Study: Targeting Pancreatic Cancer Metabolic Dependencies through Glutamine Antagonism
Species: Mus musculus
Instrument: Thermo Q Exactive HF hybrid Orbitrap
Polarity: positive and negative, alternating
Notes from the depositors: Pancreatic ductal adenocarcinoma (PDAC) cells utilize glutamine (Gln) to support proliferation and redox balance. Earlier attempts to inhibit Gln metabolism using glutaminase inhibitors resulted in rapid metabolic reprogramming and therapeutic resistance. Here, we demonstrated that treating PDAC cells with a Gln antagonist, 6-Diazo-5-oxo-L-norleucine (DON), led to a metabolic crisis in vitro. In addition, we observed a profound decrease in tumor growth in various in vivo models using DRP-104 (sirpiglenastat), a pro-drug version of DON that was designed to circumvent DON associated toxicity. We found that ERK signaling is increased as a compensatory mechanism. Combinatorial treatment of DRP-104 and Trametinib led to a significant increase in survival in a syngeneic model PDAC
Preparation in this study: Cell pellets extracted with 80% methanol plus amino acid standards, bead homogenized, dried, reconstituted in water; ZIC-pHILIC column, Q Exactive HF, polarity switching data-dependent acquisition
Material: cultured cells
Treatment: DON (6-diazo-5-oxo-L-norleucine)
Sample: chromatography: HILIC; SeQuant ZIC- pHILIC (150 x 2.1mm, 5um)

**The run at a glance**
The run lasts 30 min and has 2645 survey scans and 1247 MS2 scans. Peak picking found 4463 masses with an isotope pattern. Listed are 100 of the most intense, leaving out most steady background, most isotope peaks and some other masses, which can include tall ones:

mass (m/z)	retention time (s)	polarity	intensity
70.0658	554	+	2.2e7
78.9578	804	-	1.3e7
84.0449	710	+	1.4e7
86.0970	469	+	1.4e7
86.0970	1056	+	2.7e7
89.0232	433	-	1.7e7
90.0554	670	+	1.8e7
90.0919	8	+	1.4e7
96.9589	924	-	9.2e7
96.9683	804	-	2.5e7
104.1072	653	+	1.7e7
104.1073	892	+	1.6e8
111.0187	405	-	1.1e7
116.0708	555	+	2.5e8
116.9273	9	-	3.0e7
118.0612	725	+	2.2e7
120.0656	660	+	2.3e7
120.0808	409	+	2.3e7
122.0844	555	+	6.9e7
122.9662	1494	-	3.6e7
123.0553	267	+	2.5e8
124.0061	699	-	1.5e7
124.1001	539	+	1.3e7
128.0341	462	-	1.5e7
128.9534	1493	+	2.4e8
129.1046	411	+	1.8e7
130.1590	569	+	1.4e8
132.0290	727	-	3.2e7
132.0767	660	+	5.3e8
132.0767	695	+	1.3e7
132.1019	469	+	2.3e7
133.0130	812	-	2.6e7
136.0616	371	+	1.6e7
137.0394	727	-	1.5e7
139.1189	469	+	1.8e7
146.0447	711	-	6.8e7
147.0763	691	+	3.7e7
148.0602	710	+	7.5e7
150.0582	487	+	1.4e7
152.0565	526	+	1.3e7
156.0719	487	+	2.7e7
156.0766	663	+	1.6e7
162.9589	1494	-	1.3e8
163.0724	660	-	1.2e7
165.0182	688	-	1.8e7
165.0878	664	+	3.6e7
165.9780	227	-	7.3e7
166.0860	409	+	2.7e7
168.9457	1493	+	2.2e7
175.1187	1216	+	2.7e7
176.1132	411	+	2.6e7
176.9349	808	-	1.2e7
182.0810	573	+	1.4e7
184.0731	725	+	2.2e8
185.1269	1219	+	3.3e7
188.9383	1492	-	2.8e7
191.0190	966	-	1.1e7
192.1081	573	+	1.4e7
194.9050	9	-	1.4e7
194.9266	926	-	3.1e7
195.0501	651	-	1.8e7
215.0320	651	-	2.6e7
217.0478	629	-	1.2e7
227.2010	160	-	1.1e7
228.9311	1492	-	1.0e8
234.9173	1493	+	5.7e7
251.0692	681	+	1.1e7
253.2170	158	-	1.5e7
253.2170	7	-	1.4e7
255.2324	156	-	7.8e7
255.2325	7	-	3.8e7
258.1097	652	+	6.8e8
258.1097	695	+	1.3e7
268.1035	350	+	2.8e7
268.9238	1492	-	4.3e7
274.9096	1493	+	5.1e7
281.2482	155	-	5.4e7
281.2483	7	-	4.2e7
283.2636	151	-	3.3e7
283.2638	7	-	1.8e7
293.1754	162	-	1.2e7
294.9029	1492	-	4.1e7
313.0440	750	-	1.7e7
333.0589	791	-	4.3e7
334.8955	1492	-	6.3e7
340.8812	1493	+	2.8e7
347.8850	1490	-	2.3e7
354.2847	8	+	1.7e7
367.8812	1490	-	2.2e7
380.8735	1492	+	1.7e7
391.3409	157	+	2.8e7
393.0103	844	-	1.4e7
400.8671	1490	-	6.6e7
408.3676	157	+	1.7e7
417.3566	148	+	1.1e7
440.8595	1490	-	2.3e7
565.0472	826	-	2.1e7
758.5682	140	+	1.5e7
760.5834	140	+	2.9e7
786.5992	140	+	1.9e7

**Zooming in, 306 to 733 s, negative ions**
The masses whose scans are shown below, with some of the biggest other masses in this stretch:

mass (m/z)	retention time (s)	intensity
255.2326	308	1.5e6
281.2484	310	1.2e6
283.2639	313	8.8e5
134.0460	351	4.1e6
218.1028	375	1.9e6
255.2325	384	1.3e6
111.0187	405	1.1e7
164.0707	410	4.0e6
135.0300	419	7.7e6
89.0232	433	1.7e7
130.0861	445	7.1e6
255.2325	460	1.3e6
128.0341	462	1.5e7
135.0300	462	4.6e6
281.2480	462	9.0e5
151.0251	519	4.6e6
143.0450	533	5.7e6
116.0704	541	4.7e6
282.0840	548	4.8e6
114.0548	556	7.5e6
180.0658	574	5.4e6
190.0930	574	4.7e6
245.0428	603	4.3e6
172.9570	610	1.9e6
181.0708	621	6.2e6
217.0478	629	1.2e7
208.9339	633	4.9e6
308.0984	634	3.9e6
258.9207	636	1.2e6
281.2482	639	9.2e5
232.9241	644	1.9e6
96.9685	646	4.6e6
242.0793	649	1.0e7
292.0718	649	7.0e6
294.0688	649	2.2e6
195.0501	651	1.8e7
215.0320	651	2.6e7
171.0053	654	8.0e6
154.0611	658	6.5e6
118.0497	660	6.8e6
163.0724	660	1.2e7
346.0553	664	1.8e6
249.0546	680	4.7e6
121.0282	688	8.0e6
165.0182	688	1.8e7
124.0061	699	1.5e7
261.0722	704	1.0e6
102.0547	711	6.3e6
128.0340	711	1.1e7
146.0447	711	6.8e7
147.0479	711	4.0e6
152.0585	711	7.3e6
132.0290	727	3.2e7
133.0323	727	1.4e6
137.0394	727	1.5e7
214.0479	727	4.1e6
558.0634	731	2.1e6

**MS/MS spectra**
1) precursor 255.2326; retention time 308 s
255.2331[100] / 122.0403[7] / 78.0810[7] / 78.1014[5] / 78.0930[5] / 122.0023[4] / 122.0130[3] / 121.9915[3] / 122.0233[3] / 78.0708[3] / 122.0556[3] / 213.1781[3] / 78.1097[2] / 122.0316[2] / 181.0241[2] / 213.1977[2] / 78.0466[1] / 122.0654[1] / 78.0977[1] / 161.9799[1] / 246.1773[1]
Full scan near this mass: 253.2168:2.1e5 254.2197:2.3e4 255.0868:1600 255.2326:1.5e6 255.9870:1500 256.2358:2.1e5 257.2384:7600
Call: Best ion formula, uncertain: C16H31O2-. This scan alone may not settle the call.

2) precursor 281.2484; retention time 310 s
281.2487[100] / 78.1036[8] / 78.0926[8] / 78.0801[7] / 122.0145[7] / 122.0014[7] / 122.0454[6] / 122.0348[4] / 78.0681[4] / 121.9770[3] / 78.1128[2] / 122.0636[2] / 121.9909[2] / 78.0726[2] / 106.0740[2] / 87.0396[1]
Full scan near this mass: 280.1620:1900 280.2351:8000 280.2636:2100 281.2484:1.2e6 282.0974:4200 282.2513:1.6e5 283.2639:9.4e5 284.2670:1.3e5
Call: Best ion formula, uncertain: C18H33O2-.

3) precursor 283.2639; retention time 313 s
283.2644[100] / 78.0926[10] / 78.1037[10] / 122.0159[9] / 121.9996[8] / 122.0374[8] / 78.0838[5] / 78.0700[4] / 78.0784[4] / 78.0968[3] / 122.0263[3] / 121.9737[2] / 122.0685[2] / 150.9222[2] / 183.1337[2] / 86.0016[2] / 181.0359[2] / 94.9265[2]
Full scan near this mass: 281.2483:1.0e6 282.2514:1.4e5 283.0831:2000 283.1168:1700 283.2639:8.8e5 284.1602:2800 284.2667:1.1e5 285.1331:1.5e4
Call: The ion is C18H35O2-. This scan alone may not settle the call.

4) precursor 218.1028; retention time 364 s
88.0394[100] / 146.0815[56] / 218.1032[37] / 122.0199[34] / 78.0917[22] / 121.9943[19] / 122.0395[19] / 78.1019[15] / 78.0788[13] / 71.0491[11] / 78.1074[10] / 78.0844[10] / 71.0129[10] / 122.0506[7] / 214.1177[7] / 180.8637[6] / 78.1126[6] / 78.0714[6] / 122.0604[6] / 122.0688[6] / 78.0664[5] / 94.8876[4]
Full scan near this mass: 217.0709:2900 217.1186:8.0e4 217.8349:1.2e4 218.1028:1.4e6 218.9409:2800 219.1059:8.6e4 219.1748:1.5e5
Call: The ion is C9H16NO5-.

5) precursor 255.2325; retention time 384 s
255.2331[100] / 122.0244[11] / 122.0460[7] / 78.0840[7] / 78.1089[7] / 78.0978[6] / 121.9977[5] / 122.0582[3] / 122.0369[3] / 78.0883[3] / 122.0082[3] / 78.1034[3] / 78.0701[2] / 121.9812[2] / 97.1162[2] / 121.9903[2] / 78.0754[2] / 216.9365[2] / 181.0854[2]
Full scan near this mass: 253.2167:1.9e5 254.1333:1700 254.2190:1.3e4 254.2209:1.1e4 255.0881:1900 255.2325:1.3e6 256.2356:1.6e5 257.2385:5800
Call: Best ion formula, uncertain: C16H31O2-. This scan alone may not settle the call.

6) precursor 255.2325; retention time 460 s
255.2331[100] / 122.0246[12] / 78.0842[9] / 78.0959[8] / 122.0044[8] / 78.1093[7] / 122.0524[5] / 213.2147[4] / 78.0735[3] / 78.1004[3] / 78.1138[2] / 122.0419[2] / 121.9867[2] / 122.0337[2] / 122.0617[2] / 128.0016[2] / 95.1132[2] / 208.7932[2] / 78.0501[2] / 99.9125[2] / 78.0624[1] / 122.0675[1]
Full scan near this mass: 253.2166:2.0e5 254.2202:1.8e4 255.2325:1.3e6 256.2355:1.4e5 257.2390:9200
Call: Best ion formula, uncertain: C16H31O2-. This scan alone may not settle the call.

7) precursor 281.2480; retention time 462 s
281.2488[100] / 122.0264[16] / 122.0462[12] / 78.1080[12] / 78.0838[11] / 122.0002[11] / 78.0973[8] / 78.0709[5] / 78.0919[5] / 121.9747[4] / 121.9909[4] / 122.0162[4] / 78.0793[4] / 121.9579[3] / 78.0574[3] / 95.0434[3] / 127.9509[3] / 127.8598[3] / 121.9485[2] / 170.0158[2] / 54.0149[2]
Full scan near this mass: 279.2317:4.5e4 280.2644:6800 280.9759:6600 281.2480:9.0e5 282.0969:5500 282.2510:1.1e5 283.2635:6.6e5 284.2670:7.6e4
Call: Best ion formula, uncertain: C18H33O2-. This scan alone may not settle the call.

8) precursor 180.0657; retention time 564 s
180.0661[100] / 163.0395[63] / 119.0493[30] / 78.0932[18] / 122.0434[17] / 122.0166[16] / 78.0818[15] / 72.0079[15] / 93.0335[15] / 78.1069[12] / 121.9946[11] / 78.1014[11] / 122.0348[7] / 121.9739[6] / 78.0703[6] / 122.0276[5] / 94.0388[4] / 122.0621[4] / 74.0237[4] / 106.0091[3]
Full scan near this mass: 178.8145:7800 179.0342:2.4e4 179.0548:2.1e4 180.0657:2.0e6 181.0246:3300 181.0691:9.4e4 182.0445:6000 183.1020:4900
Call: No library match. No confident formula. Neutral losses: NH3 to 163.0395. Small ions: 122.0621 C7H8NO-.

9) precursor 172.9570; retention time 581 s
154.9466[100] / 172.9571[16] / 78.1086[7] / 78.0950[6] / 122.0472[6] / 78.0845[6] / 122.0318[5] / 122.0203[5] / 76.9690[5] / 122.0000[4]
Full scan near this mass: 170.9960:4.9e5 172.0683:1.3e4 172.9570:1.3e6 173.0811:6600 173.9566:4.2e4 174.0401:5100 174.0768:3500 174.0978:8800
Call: Likely inorganic or metal-containing ion. This scan alone may not settle the call.

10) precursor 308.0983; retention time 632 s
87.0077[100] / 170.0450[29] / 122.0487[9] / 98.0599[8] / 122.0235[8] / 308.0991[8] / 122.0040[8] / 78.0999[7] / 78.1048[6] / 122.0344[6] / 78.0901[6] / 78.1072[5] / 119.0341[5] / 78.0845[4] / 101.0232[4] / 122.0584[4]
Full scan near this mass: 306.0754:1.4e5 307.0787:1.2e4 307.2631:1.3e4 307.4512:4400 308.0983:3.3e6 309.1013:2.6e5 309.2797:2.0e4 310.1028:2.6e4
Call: The ion is C11H18NO9-. This scan alone may not settle the call.

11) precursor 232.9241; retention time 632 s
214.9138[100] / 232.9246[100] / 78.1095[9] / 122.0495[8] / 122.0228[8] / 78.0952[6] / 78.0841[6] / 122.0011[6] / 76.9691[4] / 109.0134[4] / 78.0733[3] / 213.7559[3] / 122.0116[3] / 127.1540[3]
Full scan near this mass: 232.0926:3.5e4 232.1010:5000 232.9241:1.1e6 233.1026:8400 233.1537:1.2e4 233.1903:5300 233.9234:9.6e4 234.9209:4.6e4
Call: Likely inorganic or metal-containing ion. This scan alone may not settle the call.

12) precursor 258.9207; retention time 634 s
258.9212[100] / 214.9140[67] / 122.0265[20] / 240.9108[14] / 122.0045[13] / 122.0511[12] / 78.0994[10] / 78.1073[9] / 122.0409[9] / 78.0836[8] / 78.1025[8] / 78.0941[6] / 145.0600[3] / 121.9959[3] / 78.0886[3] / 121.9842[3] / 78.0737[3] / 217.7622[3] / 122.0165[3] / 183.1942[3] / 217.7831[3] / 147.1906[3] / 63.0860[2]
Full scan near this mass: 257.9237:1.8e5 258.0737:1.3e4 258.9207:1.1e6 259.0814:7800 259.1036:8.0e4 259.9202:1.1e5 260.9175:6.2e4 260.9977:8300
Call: Likely inorganic or metal-containing ion. This scan alone may not settle the call.

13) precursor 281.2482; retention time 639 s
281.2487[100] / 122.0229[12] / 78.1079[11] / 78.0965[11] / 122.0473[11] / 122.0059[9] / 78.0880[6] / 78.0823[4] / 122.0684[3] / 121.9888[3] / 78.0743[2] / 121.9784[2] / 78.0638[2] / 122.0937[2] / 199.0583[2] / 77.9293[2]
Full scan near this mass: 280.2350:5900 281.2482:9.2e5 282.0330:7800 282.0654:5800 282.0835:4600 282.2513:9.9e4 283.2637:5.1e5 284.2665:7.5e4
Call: Best ion formula, uncertain: C18H33O2-.

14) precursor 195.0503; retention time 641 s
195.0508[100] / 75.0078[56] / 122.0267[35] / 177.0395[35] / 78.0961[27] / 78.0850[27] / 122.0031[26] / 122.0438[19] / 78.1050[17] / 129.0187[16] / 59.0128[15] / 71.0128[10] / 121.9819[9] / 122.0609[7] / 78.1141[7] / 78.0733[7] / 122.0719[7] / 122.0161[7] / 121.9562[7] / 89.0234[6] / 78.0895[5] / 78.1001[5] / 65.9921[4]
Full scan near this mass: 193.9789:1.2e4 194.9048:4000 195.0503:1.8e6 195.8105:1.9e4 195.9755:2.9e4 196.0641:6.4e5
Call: The ion is C6H11O7-.

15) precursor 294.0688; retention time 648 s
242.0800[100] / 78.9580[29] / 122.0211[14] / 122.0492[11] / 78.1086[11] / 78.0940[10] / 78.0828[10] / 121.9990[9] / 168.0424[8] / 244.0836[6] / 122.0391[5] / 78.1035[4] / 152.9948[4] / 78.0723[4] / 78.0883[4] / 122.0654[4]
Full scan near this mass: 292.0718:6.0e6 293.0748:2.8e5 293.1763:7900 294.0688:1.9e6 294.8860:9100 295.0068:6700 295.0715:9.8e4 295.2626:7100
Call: Best ion formula, uncertain: C8H20ClNO6P-. The selected precursor is its M+2 isotope peak.

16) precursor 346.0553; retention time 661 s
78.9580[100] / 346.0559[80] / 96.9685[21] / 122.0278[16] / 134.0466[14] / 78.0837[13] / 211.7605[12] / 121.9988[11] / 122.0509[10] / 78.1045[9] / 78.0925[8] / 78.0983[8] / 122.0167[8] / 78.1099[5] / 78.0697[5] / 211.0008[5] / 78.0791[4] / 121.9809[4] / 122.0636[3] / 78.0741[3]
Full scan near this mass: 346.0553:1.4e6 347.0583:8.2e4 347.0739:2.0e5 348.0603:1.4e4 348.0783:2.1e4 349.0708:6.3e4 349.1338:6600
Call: The ion is C10H13N5O7P-.

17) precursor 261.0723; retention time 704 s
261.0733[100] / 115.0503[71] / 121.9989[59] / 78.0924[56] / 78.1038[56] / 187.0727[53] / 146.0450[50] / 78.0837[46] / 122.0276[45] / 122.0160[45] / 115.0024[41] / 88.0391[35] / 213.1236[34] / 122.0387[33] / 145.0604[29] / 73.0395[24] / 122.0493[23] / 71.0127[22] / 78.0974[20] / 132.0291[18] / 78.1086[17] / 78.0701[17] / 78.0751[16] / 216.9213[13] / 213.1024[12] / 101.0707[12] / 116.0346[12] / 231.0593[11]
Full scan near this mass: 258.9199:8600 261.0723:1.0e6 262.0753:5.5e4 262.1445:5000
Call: Best ion formula, uncertain: C9H13N2O7-.

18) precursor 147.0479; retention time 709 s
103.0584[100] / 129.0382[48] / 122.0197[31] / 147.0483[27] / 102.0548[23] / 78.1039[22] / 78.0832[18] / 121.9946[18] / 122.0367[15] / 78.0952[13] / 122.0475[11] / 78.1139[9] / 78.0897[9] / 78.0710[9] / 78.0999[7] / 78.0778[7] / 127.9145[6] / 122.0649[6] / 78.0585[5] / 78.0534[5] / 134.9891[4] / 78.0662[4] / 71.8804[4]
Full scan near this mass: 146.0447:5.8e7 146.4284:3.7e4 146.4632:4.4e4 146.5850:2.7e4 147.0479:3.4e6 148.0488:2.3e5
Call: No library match. No confident formula. Neutral losses: H2O to 129.0382, CO2 to 103.0584.

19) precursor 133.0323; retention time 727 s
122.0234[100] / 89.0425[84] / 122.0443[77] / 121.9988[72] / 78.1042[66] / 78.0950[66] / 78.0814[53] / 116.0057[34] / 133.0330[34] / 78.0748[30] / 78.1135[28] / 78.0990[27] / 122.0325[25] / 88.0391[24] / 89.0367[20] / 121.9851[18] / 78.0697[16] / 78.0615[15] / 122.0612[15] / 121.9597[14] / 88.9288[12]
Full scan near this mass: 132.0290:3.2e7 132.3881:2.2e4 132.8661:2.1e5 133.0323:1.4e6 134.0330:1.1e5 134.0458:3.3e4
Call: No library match. No confident formula. Neutral losses: NH3 to 116.0057, CO2 to 89.0425.

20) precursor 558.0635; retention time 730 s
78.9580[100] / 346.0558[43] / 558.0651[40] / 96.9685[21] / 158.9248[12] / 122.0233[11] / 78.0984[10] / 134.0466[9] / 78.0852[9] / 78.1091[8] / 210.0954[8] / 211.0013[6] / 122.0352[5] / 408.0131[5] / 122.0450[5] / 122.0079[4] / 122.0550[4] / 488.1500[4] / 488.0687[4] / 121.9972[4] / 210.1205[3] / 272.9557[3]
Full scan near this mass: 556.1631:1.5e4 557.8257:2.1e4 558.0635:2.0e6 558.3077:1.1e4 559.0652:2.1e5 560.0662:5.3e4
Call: The ion is C15H22N5O14P2-. This scan alone may not settle the call.

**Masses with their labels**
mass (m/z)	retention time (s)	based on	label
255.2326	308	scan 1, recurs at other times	tentatively C16H31O2- (perhaps background, or a peak's tail)
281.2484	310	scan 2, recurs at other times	tentatively C18H33O2- (perhaps background, or a peak's tail)
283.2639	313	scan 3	probably C18H35O2-
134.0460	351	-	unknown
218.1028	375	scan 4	probably C9H16NO5-
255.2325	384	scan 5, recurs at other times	tentatively C16H31O2- (perhaps background, or a peak's tail)
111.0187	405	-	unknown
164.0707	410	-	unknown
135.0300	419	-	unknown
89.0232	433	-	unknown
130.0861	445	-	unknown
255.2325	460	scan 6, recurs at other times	tentatively C16H31O2- (perhaps background, or a peak's tail)
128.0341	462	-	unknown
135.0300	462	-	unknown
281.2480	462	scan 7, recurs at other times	tentatively C18H33O2- (perhaps background, or a peak's tail)
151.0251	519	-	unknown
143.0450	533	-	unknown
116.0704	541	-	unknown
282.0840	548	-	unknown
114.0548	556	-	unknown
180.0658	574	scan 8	unknown
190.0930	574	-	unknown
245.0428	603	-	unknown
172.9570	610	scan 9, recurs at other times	probably an inorganic or metal-containing ion (perhaps background, or a peak's tail)
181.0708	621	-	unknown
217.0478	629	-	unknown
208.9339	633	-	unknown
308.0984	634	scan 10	probably C11H18NO9-
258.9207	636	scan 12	probably an inorganic or metal-containing ion
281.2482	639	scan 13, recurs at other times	tentatively C18H33O2- (perhaps background, or a peak's tail)
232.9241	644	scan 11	probably an inorganic or metal-containing ion
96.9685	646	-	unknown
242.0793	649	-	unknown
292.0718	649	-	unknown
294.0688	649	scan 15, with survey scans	probably an isotope peak of 292.0718
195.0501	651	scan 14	probably C6H11O7-
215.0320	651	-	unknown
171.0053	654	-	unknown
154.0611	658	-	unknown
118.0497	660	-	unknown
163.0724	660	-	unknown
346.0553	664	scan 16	probably C10H13N5O7P-
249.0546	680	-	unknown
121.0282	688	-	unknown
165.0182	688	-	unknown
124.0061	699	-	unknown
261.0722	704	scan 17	tentatively C9H13N2O7-
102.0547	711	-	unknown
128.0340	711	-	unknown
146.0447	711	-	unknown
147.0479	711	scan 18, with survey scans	probably an isotope peak of 146.0447
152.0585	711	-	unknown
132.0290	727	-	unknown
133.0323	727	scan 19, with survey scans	probably an isotope peak of 132.0290
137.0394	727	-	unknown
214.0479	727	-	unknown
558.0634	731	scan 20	probably C15H22N5O14P2-